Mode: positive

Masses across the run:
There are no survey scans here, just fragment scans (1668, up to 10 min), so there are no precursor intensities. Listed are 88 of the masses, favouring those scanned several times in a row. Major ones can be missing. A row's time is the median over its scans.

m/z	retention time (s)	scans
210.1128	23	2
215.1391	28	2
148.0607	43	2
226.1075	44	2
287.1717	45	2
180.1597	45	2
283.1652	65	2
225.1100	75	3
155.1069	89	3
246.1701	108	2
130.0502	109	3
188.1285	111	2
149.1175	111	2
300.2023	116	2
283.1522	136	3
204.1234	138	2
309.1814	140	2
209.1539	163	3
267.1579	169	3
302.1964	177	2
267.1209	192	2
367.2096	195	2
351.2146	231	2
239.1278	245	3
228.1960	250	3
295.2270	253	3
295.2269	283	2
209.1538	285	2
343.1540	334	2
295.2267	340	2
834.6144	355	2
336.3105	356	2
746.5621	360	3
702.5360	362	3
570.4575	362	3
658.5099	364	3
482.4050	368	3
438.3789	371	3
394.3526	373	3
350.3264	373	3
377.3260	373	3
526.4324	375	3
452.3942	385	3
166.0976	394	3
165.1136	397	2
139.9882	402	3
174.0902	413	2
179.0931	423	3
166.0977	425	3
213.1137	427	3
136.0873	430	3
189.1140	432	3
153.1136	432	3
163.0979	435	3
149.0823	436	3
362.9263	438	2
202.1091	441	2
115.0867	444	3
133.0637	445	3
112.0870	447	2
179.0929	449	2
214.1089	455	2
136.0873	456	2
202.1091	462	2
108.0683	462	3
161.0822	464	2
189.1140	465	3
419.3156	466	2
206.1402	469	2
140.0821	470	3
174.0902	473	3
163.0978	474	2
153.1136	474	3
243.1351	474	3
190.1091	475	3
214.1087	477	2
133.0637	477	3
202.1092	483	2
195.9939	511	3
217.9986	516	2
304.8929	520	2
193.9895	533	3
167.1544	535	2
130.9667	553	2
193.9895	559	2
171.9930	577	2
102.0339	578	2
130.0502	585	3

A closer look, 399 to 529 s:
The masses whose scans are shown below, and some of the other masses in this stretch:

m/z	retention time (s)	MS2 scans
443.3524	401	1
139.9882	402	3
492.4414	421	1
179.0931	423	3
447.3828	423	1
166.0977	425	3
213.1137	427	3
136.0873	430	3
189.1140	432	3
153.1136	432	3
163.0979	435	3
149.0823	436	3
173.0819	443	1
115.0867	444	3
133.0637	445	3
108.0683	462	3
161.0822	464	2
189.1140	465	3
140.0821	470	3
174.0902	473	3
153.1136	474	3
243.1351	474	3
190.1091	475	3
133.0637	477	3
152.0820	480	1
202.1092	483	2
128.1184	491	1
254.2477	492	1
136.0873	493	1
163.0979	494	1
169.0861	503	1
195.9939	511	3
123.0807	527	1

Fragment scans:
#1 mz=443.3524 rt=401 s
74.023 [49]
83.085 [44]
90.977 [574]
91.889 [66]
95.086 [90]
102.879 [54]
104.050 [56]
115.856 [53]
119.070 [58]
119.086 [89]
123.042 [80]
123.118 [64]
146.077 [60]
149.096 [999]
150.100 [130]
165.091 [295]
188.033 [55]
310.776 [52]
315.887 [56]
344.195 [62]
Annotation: Ion C29H47O3+, likely [M+H]+ of C29H46O3; structure open. Confidence 0.89. Class: Prenol lipids.
Assigned peaks: 165.091 C10H13O2+ | 149.096 C10H13O+ | 123.118 C9H15+ | 119.086 C9H11+ | 119.070 C5H11O3+ | 95.086 C7H11+ | 83.085 C6H11+
Chance of each structure for C29H46O3 [M+H]+: 0.36 7-Oxocholesteryl acetate, CC(=O)OC1CCC2(C)C(=CC(=O)C3C2CCC2(C)C(C(C)CCCC(C)C)CCC32)C1 | 0.64 none of these

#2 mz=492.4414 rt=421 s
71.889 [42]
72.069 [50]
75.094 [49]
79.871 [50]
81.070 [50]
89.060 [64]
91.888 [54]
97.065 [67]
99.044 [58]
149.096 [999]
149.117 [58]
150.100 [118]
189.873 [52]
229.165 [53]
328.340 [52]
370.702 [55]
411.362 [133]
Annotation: Ion formula C31H58NO3+; adduct and structure open. Confidence 0.94.
Assigned peaks: 411.362 C29H47O+ | 149.117 C7H17O3+ | 149.096 C10H13O+ | 99.044 C5H7O2+ | 97.065 C6H9O+ | 81.070 C6H9+

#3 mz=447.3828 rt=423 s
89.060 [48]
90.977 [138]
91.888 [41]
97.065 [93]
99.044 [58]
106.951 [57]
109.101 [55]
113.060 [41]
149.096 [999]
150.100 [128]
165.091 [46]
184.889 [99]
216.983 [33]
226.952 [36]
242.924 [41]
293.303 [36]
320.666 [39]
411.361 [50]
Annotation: Ion formula probably C29H51O3+. Confidence 0.76.
Assigned peaks: 165.091 C10H13O2+ | 149.096 C10H13O+ | 113.060 C6H9O2+ | 109.101 C8H13+ | 99.044 C5H7O2+ | 97.065 C6H9O+
Chance of each structure for C29H50O3 [M+H]+: 0.33 Tocopherylquinone, CC1=C(C)C(=O)C(CCC(C)(O)CCCC(C)CCCC(C)CCCC(C)C)=C(C)C1=O | 0.03 13-hydroxy-alpha-tocopherol, Cc1c(C)c2c(c(C)c1O)CCC(C)(CCCC(C)CCCC(C)CCCC(C)CO)O2 | 0.64 none of these

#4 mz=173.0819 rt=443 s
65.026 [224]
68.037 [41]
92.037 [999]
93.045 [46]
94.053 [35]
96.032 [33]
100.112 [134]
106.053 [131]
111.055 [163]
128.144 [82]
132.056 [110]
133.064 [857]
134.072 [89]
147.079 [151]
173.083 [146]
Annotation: Ion formula probably C9H9N4+. May be an in-source fragment. Confidence 0.86.
Assigned peaks: 173.083 C9H9N4+ (precursor) | 147.079 C8H9N3+• | 134.072 C7H8N3+ | 133.064 C7H7N3+• | 132.056 C7H6N3+ | 106.053 C6H6N2+• | 93.045 C5H5N2+ | 92.037 C5H4N2+• | 65.026 C4H3N+•

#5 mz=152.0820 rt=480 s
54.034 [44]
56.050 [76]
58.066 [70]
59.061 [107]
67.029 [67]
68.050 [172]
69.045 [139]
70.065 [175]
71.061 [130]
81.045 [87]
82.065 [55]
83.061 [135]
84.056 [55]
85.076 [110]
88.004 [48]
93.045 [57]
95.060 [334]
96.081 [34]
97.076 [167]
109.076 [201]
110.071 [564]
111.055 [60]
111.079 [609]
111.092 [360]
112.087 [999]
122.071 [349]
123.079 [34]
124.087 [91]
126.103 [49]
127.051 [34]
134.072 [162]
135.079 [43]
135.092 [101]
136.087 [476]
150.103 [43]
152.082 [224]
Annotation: Ion formula C7H10N3O+; adduct and structure open. Confidence 1.00.
Assigned peaks: 152.082 C7H10N3O+ (precursor) | 134.072 C7H8N3+ | 124.087 C6H10N3+ | 122.071 C6H8N3+ | 111.055 C5H7N2O+ | 110.071 C5H8N3+ | 109.076 C6H9N2+ | 97.076 C5H9N2+ | 95.060 C5H7N2+ | 93.045 C5H5N2+ | 85.076 C4H9N2+ | 84.056 C3H6N3+ | 83.061 C4H7N2+ | 82.065 C5H8N+ | 81.045 C4H5N2+ | 71.061 C3H7N2+ | 70.065 C4H8N+ | 69.045 C3H5N2+ | 68.050 C4H6N+ | 67.029 C3H3N2+ | 59.061 C2H7N2+ | 58.066 C3H8N+ | 56.050 C3H6N+ | 54.034 C3H4N+

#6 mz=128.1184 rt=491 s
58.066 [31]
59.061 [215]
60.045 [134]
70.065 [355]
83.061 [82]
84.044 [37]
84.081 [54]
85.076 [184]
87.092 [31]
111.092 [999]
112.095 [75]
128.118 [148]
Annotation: Ion formula C6H14N3+; adduct and structure open. Confidence 1.00.
Assigned peaks: 128.118 C6H14N3+ (precursor) | 111.092 C6H11N2+ | 85.076 C4H9N2+ | 84.081 C5H10N+ | 83.061 C4H7N2+ | 70.065 C4H8N+ | 59.061 C2H7N2+
Chance of each structure for C6H13N3 [M+H]+: 0.10 2-(2-methyl-4,5-dihydroimidazol-1-yl)ethanamine, CC1=NCCN1CCN | 0.90 none of these

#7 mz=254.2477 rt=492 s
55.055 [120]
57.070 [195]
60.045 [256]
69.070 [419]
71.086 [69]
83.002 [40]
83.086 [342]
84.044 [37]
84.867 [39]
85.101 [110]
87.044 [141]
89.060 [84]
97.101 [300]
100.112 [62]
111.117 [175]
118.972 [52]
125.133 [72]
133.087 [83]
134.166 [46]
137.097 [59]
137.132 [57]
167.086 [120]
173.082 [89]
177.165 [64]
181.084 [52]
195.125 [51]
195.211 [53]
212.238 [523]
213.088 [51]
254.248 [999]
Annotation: Ion formula C16H32NO+; adduct and structure open. Confidence 1.00.
Assigned peaks: 254.248 C16H32NO+ (precursor) | 212.238 C14H30N+ | 195.211 C14H27+ | 177.165 C13H21+ | 137.132 C10H17+ | 137.097 C9H13O+ | 125.133 C9H17+ | 111.117 C8H15+ | 100.112 C6H14N+ | 97.101 C7H13+ | 85.101 C6H13+ | 84.044 C4H6NO+ | 83.086 C6H11+ | 71.086 C5H11+ | 69.070 C5H9+ | 60.045 C2H6NO+ | 57.070 C4H9+ | 55.055 C4H7+
Chance of each structure: 0.17 N-[(Z)-tetradec-9-enyl]acetamide, CCCCC=CCCCCCCCCNC(C)=O as [M+H]+ | 0.11 N-(3-hydroxytetradecan-2-yl)acetamide, CCCCCCCCCCCC(O)C(C)NC(C)=O as [M+H-H2O]+ | 0.72 none of these

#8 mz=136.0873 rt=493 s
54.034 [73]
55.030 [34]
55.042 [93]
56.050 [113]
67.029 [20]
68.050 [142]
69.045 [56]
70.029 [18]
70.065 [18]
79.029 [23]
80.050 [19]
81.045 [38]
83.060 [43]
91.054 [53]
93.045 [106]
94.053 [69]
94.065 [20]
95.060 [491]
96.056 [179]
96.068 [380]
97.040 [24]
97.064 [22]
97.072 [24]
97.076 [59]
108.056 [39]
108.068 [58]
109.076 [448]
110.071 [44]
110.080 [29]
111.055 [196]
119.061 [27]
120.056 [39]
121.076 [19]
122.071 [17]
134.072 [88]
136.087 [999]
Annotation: Ion formula C7H10N3+; adduct and structure open. Confidence 0.94.
Assigned peaks: 136.087 C7H10N3+ (precursor) | 120.056 C6H6N3+ | 119.061 C7H7N2+ | 110.071 C5H8N3+ | 109.076 C6H9N2+ | 108.068 C6H8N2+• | 108.056 C5H6N3+ | 97.076 C5H9N2+ | 96.056 C4H6N3+ | 95.060 C5H7N2+ | 94.065 C6H8N+ | 94.053 C5H6N2+• | 93.045 C5H5N2+ | 83.060 C4H7N2+ | 81.045 C4H5N2+ | 79.029 C4H3N2+ | 69.045 C3H5N2+ | 68.050 C4H6N+ | 67.029 C3H3N2+ | 56.050 C3H6N+ | 55.030 C2H3N2+ | 54.034 C3H4N+

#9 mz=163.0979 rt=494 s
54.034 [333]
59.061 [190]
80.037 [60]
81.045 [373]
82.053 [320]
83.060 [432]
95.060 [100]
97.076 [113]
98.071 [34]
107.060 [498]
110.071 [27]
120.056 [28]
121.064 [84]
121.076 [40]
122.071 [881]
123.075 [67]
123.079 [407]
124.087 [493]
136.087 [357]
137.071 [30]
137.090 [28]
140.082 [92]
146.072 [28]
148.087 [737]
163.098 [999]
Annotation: Ion formula C8H11N4+; adduct and structure open. Confidence 1.00.
Assigned peaks: 163.098 C8H11N4+ (precursor) | 136.087 C7H10N3+ | 124.087 C6H10N3+ | 123.079 C6H9N3+• | 122.071 C6H8N3+ | 121.076 C7H9N2+ | 107.060 C6H7N2+ | 97.076 C5H9N2+ | 95.060 C5H7N2+ | 83.060 C4H7N2+ | 81.045 C4H5N2+ | 59.061 C2H7N2+ | 54.034 C3H4N+

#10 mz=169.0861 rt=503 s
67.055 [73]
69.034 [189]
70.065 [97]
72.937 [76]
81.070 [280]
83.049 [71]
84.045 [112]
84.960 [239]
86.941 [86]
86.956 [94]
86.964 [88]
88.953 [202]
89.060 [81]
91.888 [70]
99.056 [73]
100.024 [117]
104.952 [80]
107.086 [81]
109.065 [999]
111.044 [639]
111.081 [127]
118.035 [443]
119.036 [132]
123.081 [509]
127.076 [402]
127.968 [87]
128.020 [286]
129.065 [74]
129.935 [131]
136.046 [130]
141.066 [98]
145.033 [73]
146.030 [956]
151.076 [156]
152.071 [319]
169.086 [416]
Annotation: Ion C9H13O3+, likely [M+H]+ of C9H12O3; structure open. Confidence 0.93.
Assigned peaks: 169.086 C9H13O3+ (precursor) | 151.076 C9H11O2+ | 127.076 C7H11O2+ | 123.081 C8H11O+ | 111.081 C7H11O+ | 111.044 C6H7O2+ | 109.065 C7H9O+ | 107.086 C8H11+ | 89.060 C4H9O2+ | 83.049 C5H7O+ | 81.070 C6H9+ | 69.034 C4H5O+ | 67.055 C5H7+
Chance of each structure for C9H12O3 [M+H]+: 0.07 3,5-dimethyl-5-(2-oxopropyl)furan-2-one, CC(=O)CC1(C)C=C(C)C(=O)O1 | 0.06 3-methyl-2-(3-oxobutyl)-2H-furan-5-one, CC(=O)CCC1OC(=O)C=C1C | 0.03 CC(=O)CCC1=C(C)COC1=O (in silico) | 0.84 none of these

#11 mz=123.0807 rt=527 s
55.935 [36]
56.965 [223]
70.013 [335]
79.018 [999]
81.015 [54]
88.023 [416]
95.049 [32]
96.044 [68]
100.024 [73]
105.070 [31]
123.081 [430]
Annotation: Ion C8H11O+, likely [M+H]+ of C8H10O; structure open. Confidence 0.98.
Assigned peaks: 123.081 C8H11O+ (precursor) | 79.018 C5H3O+

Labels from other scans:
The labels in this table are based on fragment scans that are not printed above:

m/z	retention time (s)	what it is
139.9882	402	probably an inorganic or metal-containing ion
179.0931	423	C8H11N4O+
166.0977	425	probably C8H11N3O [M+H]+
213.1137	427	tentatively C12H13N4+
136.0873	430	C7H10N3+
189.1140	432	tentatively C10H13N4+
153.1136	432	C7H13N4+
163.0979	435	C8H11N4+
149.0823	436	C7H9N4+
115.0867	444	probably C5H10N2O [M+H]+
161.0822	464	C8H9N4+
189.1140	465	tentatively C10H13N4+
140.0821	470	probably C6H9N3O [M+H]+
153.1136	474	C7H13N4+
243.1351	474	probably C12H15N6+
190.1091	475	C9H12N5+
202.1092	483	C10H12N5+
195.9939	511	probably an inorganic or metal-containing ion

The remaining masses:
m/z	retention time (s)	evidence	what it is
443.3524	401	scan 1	probably C29H46O3 [M+H]+
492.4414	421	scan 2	C31H58NO3+
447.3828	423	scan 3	tentatively C29H51O3+
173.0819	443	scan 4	tentatively C9H9N4+
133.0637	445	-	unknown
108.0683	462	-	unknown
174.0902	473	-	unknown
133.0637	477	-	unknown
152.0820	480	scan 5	C7H10N3O+
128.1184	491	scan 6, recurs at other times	C6H14N3+ (perhaps background, or a peak's tail)
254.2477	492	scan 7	C16H32NO+
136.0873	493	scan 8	C7H10N3+
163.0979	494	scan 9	C8H11N4+
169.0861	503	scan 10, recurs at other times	probably C9H12O3 [M+H]+ (perhaps background, or a peak's tail)
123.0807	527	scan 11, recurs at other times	probably C8H10O [M+H]+ (perhaps background, or a peak's tail)